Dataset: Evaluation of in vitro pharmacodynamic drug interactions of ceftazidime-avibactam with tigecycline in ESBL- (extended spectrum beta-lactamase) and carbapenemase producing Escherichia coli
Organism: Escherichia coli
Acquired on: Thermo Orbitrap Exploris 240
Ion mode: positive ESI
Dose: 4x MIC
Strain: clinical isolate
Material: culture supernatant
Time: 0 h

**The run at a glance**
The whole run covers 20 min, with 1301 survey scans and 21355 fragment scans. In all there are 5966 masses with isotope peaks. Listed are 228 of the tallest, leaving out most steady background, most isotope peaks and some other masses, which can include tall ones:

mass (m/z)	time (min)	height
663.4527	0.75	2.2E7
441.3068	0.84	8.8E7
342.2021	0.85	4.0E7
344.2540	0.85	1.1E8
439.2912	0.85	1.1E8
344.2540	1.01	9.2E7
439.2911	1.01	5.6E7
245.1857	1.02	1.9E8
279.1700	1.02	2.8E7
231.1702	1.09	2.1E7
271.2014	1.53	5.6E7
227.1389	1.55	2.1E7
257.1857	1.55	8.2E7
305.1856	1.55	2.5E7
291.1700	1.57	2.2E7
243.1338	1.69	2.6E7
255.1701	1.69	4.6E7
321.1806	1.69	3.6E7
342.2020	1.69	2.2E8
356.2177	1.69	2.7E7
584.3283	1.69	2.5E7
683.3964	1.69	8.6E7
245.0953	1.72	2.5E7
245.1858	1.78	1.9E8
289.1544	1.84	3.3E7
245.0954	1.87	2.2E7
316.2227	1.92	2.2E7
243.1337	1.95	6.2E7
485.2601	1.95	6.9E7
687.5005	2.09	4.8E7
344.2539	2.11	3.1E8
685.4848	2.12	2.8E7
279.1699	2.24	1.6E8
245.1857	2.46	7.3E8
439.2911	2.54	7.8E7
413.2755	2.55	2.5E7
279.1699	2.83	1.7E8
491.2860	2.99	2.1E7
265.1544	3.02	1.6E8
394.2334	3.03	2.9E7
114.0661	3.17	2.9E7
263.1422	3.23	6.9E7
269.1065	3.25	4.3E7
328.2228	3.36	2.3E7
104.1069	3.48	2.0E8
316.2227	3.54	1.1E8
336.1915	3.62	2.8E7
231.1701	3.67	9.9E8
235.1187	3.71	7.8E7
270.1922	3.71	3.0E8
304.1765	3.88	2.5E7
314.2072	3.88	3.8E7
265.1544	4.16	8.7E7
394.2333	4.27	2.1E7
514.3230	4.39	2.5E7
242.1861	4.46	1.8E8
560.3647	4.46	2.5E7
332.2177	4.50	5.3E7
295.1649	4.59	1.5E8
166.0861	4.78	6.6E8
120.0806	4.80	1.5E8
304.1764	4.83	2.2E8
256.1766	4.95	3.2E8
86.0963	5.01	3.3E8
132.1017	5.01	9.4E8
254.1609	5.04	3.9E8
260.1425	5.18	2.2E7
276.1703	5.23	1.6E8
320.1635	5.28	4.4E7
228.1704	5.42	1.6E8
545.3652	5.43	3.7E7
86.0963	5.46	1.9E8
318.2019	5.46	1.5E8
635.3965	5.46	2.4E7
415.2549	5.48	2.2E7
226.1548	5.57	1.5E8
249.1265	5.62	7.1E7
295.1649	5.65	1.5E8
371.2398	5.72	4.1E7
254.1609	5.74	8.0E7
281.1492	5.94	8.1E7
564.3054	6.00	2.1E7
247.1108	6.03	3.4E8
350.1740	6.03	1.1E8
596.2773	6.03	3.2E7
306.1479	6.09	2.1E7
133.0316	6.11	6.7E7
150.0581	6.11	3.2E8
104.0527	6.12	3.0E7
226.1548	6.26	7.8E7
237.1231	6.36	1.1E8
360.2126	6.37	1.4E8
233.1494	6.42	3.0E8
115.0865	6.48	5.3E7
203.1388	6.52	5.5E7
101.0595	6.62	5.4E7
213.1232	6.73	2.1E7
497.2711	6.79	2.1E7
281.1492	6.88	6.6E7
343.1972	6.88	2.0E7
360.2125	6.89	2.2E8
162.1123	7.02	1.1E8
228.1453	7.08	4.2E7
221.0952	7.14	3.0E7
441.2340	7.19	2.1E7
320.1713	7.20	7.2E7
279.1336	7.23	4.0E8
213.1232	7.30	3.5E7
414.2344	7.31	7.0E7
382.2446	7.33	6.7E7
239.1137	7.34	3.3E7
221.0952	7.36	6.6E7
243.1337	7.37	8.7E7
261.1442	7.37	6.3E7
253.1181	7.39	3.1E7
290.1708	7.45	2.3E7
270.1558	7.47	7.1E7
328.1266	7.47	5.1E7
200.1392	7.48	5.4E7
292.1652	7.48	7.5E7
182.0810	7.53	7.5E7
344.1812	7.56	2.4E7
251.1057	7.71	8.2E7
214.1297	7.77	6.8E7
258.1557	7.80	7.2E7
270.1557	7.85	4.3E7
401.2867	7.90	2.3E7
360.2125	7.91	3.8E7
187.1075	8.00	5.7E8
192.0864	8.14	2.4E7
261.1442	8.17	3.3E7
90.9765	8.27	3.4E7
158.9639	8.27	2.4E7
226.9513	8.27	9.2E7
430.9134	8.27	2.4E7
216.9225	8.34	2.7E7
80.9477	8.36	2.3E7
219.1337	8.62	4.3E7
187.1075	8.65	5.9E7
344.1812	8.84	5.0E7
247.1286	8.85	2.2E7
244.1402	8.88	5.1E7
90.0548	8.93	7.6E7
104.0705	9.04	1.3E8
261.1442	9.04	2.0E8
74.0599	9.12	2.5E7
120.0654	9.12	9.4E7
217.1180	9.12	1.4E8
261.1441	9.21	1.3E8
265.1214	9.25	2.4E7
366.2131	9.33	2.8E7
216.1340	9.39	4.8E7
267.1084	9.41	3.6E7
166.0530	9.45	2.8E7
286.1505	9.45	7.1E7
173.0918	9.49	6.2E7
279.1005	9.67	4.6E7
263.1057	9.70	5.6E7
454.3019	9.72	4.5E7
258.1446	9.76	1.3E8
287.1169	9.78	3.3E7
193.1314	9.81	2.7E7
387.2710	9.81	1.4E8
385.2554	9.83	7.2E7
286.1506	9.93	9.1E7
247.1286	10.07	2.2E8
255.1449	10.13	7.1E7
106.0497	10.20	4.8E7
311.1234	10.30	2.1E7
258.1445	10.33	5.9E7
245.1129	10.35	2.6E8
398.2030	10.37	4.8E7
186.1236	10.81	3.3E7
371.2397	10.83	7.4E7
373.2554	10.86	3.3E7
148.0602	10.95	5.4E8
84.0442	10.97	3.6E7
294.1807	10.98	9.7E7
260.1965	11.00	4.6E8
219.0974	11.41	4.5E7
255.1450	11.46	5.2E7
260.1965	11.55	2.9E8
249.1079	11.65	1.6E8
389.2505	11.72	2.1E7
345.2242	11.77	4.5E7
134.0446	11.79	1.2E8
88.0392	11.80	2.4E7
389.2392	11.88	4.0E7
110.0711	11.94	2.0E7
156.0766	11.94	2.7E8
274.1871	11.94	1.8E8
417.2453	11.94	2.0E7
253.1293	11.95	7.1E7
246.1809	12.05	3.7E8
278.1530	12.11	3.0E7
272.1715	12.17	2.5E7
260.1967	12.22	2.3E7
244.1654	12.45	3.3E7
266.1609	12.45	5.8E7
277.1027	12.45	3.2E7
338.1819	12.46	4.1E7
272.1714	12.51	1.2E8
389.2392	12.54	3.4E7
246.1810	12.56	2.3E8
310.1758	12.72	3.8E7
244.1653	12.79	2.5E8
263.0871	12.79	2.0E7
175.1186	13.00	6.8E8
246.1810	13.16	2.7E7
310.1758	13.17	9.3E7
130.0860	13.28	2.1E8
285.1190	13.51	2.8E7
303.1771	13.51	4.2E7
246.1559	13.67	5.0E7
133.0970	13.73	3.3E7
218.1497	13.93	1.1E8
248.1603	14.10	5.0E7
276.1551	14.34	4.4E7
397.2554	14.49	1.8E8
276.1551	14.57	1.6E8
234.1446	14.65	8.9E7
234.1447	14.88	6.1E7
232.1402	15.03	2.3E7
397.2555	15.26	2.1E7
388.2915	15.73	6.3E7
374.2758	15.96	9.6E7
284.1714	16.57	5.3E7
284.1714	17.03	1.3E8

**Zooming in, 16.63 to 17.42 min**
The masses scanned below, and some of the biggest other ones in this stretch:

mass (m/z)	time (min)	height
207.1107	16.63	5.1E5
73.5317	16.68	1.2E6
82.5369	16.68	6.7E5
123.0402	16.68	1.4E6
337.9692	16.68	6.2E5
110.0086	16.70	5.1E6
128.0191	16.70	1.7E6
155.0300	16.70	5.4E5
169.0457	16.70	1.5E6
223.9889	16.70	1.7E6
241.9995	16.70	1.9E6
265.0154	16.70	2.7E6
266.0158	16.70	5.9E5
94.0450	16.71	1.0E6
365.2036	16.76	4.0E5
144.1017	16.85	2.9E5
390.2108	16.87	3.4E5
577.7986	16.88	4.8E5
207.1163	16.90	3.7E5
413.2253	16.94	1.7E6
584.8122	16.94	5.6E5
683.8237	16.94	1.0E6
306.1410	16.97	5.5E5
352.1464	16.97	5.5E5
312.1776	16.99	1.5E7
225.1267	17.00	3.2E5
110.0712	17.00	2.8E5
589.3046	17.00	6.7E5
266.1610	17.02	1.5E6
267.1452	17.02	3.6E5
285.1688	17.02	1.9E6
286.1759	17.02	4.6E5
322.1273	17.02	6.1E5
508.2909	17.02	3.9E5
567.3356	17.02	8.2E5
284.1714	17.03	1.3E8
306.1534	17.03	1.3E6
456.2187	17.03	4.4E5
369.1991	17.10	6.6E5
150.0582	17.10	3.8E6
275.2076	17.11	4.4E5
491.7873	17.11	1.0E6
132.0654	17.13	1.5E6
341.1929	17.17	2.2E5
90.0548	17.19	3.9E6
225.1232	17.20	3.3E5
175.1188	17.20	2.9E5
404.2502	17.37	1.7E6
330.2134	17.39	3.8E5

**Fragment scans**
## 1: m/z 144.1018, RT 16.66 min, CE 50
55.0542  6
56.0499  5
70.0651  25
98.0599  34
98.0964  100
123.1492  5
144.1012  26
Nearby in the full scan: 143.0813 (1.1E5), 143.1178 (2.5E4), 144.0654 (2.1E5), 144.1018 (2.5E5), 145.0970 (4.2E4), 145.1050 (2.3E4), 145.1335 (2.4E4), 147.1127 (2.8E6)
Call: Ion formula C7H14NO2+; adduct and structure open.
Peak assignments: 55.0542 C4H7+ loss of C3H7NO2; 56.0499 C3H6N+ loss of C4H8O2; 70.0651 C4H8N+ loss of C3H6O2; 98.0599 C5H8NO+ loss of C2H6O; 98.0964 C6H12N+ loss of CH2O2; 144.1012 C7H14NO2+ (precursor)

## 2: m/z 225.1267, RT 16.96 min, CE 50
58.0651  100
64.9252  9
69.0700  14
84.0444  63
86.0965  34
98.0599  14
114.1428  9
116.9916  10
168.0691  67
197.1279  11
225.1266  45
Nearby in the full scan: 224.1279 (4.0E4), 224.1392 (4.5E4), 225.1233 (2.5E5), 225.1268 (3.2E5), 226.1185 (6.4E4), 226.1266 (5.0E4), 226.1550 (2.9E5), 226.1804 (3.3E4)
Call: Ion formula C8H21N2O3S+; adduct and structure open. Class: Organic sulfonic acids and derivatives.
Peak assignments: 58.0651 C3H8N+; 69.0700 C5H9+; 84.0444 C4H6NO+; 86.0965 C5H12N+; 98.0599 C5H8NO+; 168.0691 C5H14NO3S+ loss of C3H7N; 225.1266 C8H21N2O3S+ (precursor)

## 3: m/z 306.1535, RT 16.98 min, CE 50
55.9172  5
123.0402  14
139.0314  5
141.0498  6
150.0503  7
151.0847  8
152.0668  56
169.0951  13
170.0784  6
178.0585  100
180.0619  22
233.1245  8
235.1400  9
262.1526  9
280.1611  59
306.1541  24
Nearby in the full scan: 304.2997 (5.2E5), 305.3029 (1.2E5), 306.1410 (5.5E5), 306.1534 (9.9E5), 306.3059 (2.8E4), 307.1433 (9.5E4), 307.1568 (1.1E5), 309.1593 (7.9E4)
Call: C12H21N5NaO3+; most likely C12H21N5O3 as [M+Na]+. No structure assigned. Class: Carboxylic acids and derivatives.
Candidates for C12H21N5O3 [M+Na]+, with the chance of each: lysylhistidine, NCCCCC(N)C(=O)NC(Cc1cnc[nH]1)C(=O)O (28%); Histidinyl-Lysine, NCCCCC(NC(=O)C(N)Cc1c[nH]cn1)C(=O)O (6%); other (66%)
Peak assignments: 151.0847 C6H12N2NaO+; 169.0951 C6H14N2NaO2+; 170.0784 C6H13NNaO3+; 178.0585 C6H9N3NaO2+; 306.1541 C12H21N5NaO3+ (precursor)

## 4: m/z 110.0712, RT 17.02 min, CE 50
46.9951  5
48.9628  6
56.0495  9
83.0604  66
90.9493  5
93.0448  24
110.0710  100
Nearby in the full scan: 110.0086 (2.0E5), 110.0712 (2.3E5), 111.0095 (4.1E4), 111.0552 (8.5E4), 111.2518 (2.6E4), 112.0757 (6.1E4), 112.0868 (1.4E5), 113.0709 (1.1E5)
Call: Ion formula C5H8N3+; adduct and structure open. May be an in-source fragment.
Peak assignments: 56.0495 C3H6N+ loss of C2H2N2; 83.0604 C4H7N2+ loss of HCN; 93.0448 C5H5N2+ loss of NH3; 110.0710 C5H8N3+ (precursor)

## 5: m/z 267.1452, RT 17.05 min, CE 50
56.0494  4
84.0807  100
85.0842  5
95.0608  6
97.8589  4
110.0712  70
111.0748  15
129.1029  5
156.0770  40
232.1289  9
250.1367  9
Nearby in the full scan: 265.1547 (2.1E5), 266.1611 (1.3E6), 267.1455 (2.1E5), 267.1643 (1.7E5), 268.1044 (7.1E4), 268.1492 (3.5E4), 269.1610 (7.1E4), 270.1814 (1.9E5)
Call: C12H19N4O3+; most likely C12H18N4O3 as [M+H]+. No structure assigned. Class: Carboxylic acids and derivatives.
Candidates for C12H18N4O3 [M+H]+, with the chance of each: O=C(O)C(Cc1cnc[nH]1)NC(=O)C1CCCCN1 (in silico) (19%); other (81%)
Peak assignments: 56.0494 C3H6N+; 84.0807 C5H10N+; 95.0608 C5H7N2+; 110.0712 C5H8N3+; 129.1029 C6H13N2O+; 156.0770 C6H10N3O2+

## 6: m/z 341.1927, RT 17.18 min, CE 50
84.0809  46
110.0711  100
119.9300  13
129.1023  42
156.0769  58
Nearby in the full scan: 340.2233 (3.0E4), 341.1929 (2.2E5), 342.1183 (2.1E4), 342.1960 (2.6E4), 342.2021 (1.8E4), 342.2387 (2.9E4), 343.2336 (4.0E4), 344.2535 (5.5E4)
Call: C14H25N6O4+; most likely C14H24N6O4 as [M+H]+. No structure assigned. Class: Polypeptides.
Peak assignments: 84.0809 C5H10N+; 110.0711 C5H8N3+; 129.1023 C6H13N2O+; 156.0769 C6H10N3O2+

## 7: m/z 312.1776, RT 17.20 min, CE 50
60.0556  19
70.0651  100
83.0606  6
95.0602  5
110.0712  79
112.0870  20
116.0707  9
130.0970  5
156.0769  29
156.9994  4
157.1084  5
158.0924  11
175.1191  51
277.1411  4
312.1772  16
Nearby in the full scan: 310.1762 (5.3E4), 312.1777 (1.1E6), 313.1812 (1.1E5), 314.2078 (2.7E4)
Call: [M+H]+ of C12H21N7O3; a weak lead is arginylhistidine, N=C(N)NCCCC(N)C(=O)NC(Cc1cnc[nH]1)C(=O)O or something close to it. Class: Carboxylic acids and derivatives.
Candidates for C12H21N7O3 [M+H]+, with the chance of each: arginylhistidine, N=C(N)NCCCC(N)C(=O)NC(Cc1cnc[nH]1)C(=O)O (32%); histidylarginine, NC(N)=NCCCC(NC(=O)C(N)Cc1cnc[nH]1)C(=O)O (5%); other (63%)
Peak assignments: 70.0651 C4H8N+; 83.0606 C4H7N2+; 95.0602 C5H7N2+; 110.0712 C5H8N3+; 112.0870 C5H10N3+; 116.0707 C5H10NO2+; 130.0970 C5H12N3O+; 156.0769 C6H10N3O2+; 157.1084 C6H13N4O+; 158.0924 C6H12N3O2+; 175.1191 C6H15N4O2+; 277.1411 C12H17N6O2+ loss of H2O + NH3; 312.1772 C12H22N7O3+ (precursor)

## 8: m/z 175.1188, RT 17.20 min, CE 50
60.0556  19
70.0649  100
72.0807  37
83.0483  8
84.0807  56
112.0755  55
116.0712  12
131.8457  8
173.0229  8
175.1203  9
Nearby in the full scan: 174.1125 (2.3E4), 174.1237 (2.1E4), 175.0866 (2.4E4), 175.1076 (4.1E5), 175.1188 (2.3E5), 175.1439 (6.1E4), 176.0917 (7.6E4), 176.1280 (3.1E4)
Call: [M+H]+ of C6H14N4O2, probably Arginine, NC(N)=NCCCC(N)C(=O)O. Class: Carboxylic acids and derivatives. The spectrum may be mixed.
Candidates for C6H14N4O2 [M+H]+, with the chance of each: Arginine, NC(N)=NCCCC(N)C(=O)O (75%); other (25%)
Peak assignments: 70.0649 C4H8N+; 72.0807 C4H10N+; 84.0807 C5H10N+ loss of CH5N3O2; 116.0712 C5H10NO2+ from *CCCC(N)C(=O)O; 175.1203 C6H15N4O2+ (precursor)

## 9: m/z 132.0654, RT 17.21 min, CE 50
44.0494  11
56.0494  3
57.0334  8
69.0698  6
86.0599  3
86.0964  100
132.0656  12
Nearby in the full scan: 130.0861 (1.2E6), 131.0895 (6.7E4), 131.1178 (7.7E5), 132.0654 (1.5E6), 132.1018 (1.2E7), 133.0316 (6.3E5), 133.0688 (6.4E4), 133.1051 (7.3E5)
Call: Ion formula C5H10NO3+; adduct and structure open. Much of the strong signal is not assigned to this ion. The spectrum may be mixed.

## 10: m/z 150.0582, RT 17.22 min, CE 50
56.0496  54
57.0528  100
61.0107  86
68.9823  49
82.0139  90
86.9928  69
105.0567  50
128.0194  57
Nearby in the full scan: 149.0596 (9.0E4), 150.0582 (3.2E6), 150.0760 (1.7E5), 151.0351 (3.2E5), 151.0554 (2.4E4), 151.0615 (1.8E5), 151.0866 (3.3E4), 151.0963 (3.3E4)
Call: Ion formula probably C5H12NO2S+. Much of the strong signal is not assigned to this ion.

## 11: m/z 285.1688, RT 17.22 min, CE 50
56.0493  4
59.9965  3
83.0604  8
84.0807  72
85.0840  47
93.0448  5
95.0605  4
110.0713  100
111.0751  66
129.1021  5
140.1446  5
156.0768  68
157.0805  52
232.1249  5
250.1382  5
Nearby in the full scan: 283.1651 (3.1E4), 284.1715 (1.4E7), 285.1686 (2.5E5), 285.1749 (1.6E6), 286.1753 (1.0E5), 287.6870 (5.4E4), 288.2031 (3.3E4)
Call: Fragments with one fitting formula: 156.0768 C6H10N3O2+, 129.1021 C6H13N2O+, 110.0713 C5H8N3+, 84.0807 C5H10N+, 83.0604 C4H7N2+. Possible markers: 110.0713 (histidine immonium), 84.0807 (lysine or pipecolate immonium). The spectrum may be mixed.

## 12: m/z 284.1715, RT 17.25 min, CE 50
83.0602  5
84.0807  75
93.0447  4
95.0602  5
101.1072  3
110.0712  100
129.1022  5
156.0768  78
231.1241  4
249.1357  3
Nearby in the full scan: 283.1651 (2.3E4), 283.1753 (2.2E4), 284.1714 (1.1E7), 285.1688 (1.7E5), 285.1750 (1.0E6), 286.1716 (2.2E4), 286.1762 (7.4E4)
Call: This mass peaks at the same time as that of scan 3, and together they fit one molecule, C12H21N5O3, as [M+Na]+ there and [M+H]+ here. Likely lysylhistidine, NCCCCC(N)C(=O)NC(Cc1cnc[nH]1)C(=O)O or a close isomer (C12H21N5O3, [M+H]+). Class: Carboxylic acids and derivatives.
Peak assignments: 83.0602 C4H7N2+; 84.0807 C5H10N+; 95.0602 C5H7N2+; 110.0712 C5H8N3+; 129.1022 C6H13N2O+; 156.0768 C6H10N3O2+; 231.1241 C12H15N4O+ loss of 2 H2O + NH3

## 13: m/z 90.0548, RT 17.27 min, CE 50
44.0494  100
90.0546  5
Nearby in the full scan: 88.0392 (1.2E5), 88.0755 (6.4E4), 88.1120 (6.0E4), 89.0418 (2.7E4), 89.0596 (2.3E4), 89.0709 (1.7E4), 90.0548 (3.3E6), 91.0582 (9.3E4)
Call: Tentatively Alanine, CC(N)C(=O)O (C3H7NO2, [M+H]+). Class: Carboxylic acids and derivatives.
Candidates for C3H7NO2 [M+H]+, with the chance of each: Alanine, CC(N)C(=O)O (51%); Sarcosine, CNCC(=O)O (13%); other (36%)
Peak assignments: 44.0494 C2H6N+ loss of CH2O2; 90.0546 C3H8NO2+ (precursor)

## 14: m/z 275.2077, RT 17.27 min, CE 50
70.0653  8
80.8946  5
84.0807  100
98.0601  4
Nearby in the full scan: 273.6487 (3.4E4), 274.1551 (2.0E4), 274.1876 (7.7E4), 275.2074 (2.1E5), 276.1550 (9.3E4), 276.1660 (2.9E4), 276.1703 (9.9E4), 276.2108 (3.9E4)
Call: C12H27N4O3+; most likely C12H26N4O3 as [M+H]+. No structure assigned. Class: Carboxylic acids and derivatives. A better scan would help confirm this.
Peak assignments: 70.0653 C4H8N+; 84.0807 C5H10N+; 98.0601 C5H8NO+

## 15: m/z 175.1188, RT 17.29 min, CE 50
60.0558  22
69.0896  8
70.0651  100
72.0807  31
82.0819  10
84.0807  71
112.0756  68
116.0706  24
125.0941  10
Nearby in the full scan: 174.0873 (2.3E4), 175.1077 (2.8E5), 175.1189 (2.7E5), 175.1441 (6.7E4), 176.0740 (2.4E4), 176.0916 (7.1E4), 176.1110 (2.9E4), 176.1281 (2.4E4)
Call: [M+H]+ of C6H14N4O2, probably Arginine, NC(N)=NCCCC(N)C(=O)O. Class: Carboxylic acids and derivatives. The spectrum may be mixed.
Candidates for C6H14N4O2 [M+H]+, with the chance of each: Arginine, NC(N)=NCCCC(N)C(=O)O (75%); other (25%)
Peak assignments: 70.0651 C4H8N+; 72.0807 C4H10N+; 84.0807 C5H10N+ loss of CH5N3O2; 116.0706 C5H10NO2+ from *CCCC(N)C(=O)O

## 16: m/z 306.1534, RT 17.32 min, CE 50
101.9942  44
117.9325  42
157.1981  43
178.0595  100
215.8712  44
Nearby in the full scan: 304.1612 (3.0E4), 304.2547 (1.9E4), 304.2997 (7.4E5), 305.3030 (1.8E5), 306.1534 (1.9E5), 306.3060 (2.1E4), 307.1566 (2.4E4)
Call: Appears at about the same time as scan 12, and together they fit one molecule, C12H21N5O3, as [M+H]+ there and [M+Na]+ here. So this ion is probably C12H21N5NaO3+.
Candidates for C12H21N5O3 [M+Na]+, with the chance of each: lysylhistidine, NCCCCC(N)C(=O)NC(Cc1cnc[nH]1)C(=O)O (13%); other (87%)

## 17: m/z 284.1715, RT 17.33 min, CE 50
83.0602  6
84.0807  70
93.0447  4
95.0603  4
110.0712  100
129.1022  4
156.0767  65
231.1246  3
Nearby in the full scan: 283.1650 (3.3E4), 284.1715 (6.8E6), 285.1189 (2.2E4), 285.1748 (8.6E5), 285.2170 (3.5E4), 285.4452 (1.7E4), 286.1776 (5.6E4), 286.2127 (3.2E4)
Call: This mass peaks at the same time as that of scan 3, and together they fit one molecule, C12H21N5O3, as [M+Na]+ there and [M+H]+ here. Likely lysylhistidine, NCCCCC(N)C(=O)NC(Cc1cnc[nH]1)C(=O)O or a close isomer (C12H21N5O3, [M+H]+). Class: Carboxylic acids and derivatives.
Peak assignments: 83.0602 C4H7N2+; 84.0807 C5H10N+; 95.0603 C5H7N2+; 110.0712 C5H8N3+; 129.1022 C6H13N2O+; 156.0767 C6H10N3O2+

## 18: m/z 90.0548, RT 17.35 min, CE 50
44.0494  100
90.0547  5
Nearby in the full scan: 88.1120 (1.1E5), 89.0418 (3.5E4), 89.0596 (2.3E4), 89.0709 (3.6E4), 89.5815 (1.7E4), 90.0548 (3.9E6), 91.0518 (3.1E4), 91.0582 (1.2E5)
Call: Tentatively Alanine, CC(N)C(=O)O (C3H7NO2, [M+H]+). Class: Carboxylic acids and derivatives.
Candidates for C3H7NO2 [M+H]+, with the chance of each: Alanine, CC(N)C(=O)O (51%); Sarcosine, CNCC(=O)O (13%); other (36%)
Peak assignments: 44.0494 C2H6N+ loss of CH2O2; 90.0547 C3H8NO2+ (precursor)

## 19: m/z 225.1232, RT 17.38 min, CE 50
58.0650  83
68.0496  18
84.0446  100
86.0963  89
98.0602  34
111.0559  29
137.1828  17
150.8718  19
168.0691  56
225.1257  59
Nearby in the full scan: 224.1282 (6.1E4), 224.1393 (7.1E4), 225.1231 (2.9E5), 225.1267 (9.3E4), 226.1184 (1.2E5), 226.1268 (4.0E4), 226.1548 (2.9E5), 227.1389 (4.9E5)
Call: Fragments with one fitting formula: 98.0602 C5H8NO+, 86.0963 C5H12N+, 84.0446 C4H6NO+, 68.0496 C4H6N+, 58.0650 C3H8N+. Possible markers: 86.0963 (leucine or isoleucine immonium), 84.0446 (glutamate or glutamine fragment).

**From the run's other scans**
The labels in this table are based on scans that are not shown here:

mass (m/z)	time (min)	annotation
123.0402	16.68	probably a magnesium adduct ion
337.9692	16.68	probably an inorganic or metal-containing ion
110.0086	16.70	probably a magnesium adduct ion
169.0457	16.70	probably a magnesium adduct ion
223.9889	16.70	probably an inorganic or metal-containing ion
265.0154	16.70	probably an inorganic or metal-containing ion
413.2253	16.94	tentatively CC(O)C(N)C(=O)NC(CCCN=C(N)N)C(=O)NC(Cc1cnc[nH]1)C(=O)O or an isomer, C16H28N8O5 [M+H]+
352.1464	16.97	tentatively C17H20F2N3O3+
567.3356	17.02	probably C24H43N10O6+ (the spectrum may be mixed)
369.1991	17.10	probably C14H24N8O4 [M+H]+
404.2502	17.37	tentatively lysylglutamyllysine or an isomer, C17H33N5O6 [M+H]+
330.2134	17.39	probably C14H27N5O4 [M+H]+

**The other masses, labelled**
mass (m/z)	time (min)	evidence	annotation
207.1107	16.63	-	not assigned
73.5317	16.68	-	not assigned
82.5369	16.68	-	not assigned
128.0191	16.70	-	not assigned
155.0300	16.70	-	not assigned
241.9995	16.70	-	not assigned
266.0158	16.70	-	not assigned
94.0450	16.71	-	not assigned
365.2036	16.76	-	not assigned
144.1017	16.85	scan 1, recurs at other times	C7H14NO2+ (perhaps background, or a peak's tail)
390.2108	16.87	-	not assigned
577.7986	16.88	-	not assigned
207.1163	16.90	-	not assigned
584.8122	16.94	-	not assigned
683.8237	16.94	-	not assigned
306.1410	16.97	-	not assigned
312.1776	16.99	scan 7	tentatively arginylhistidine or an isomer, C12H21N7O3 [M+H]+
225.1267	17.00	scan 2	C8H21N2O3S+
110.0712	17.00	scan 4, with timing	C5H8N3+, probably an in-source fragment of the molecule that gives 284.1714 (likely lysylhistidine or an isomer)
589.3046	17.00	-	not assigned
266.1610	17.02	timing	probably [M+H-H2O]+ of the molecule that gives 284.1714 (likely lysylhistidine or an isomer)
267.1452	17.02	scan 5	probably C12H18N4O3 [M+H]+
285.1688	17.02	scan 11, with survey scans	probably an isotope peak of 284.1714
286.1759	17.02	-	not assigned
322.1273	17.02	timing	probably [M+K]+ of the molecule that gives 284.1714 (likely lysylhistidine or an isomer)
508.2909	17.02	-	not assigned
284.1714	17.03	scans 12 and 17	likely lysylhistidine or an isomer, C12H21N5O3 [M+H]+
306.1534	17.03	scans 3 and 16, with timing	probably [M+Na]+ of the molecule that gives 284.1714 (likely lysylhistidine or an isomer)
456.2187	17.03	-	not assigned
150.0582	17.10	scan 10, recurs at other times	tentatively C5H12NO2S+ (the spectrum may be mixed) (perhaps background, or a peak's tail)
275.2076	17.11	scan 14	probably C12H26N4O3 [M+H]+
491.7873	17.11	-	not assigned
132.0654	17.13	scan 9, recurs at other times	probably C5H10NO3+ (the spectrum may be mixed) (perhaps background, or a peak's tail)
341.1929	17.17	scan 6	probably C14H24N6O4 [M+H]+
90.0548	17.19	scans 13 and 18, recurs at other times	tentatively Alanine, C3H7NO2 [M+H]+ (perhaps background, or a peak's tail)
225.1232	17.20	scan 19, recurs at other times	not assigned (perhaps background, or a peak's tail)
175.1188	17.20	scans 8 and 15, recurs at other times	likely Arginine, C6H14N4O2 [M+H]+ (the spectrum may be mixed) (perhaps background, or a peak's tail)

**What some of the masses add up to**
- At 17.03 min, 5 masses probably come from one molecule, likely lysylhistidine or an isomer (C12H21N5O3): 284.1714 [M+H]+, 306.1534 [M+Na]+, 322.1273 [M+K]+, 266.1610 [M+H-H2O]+ and 110.0712 fragment.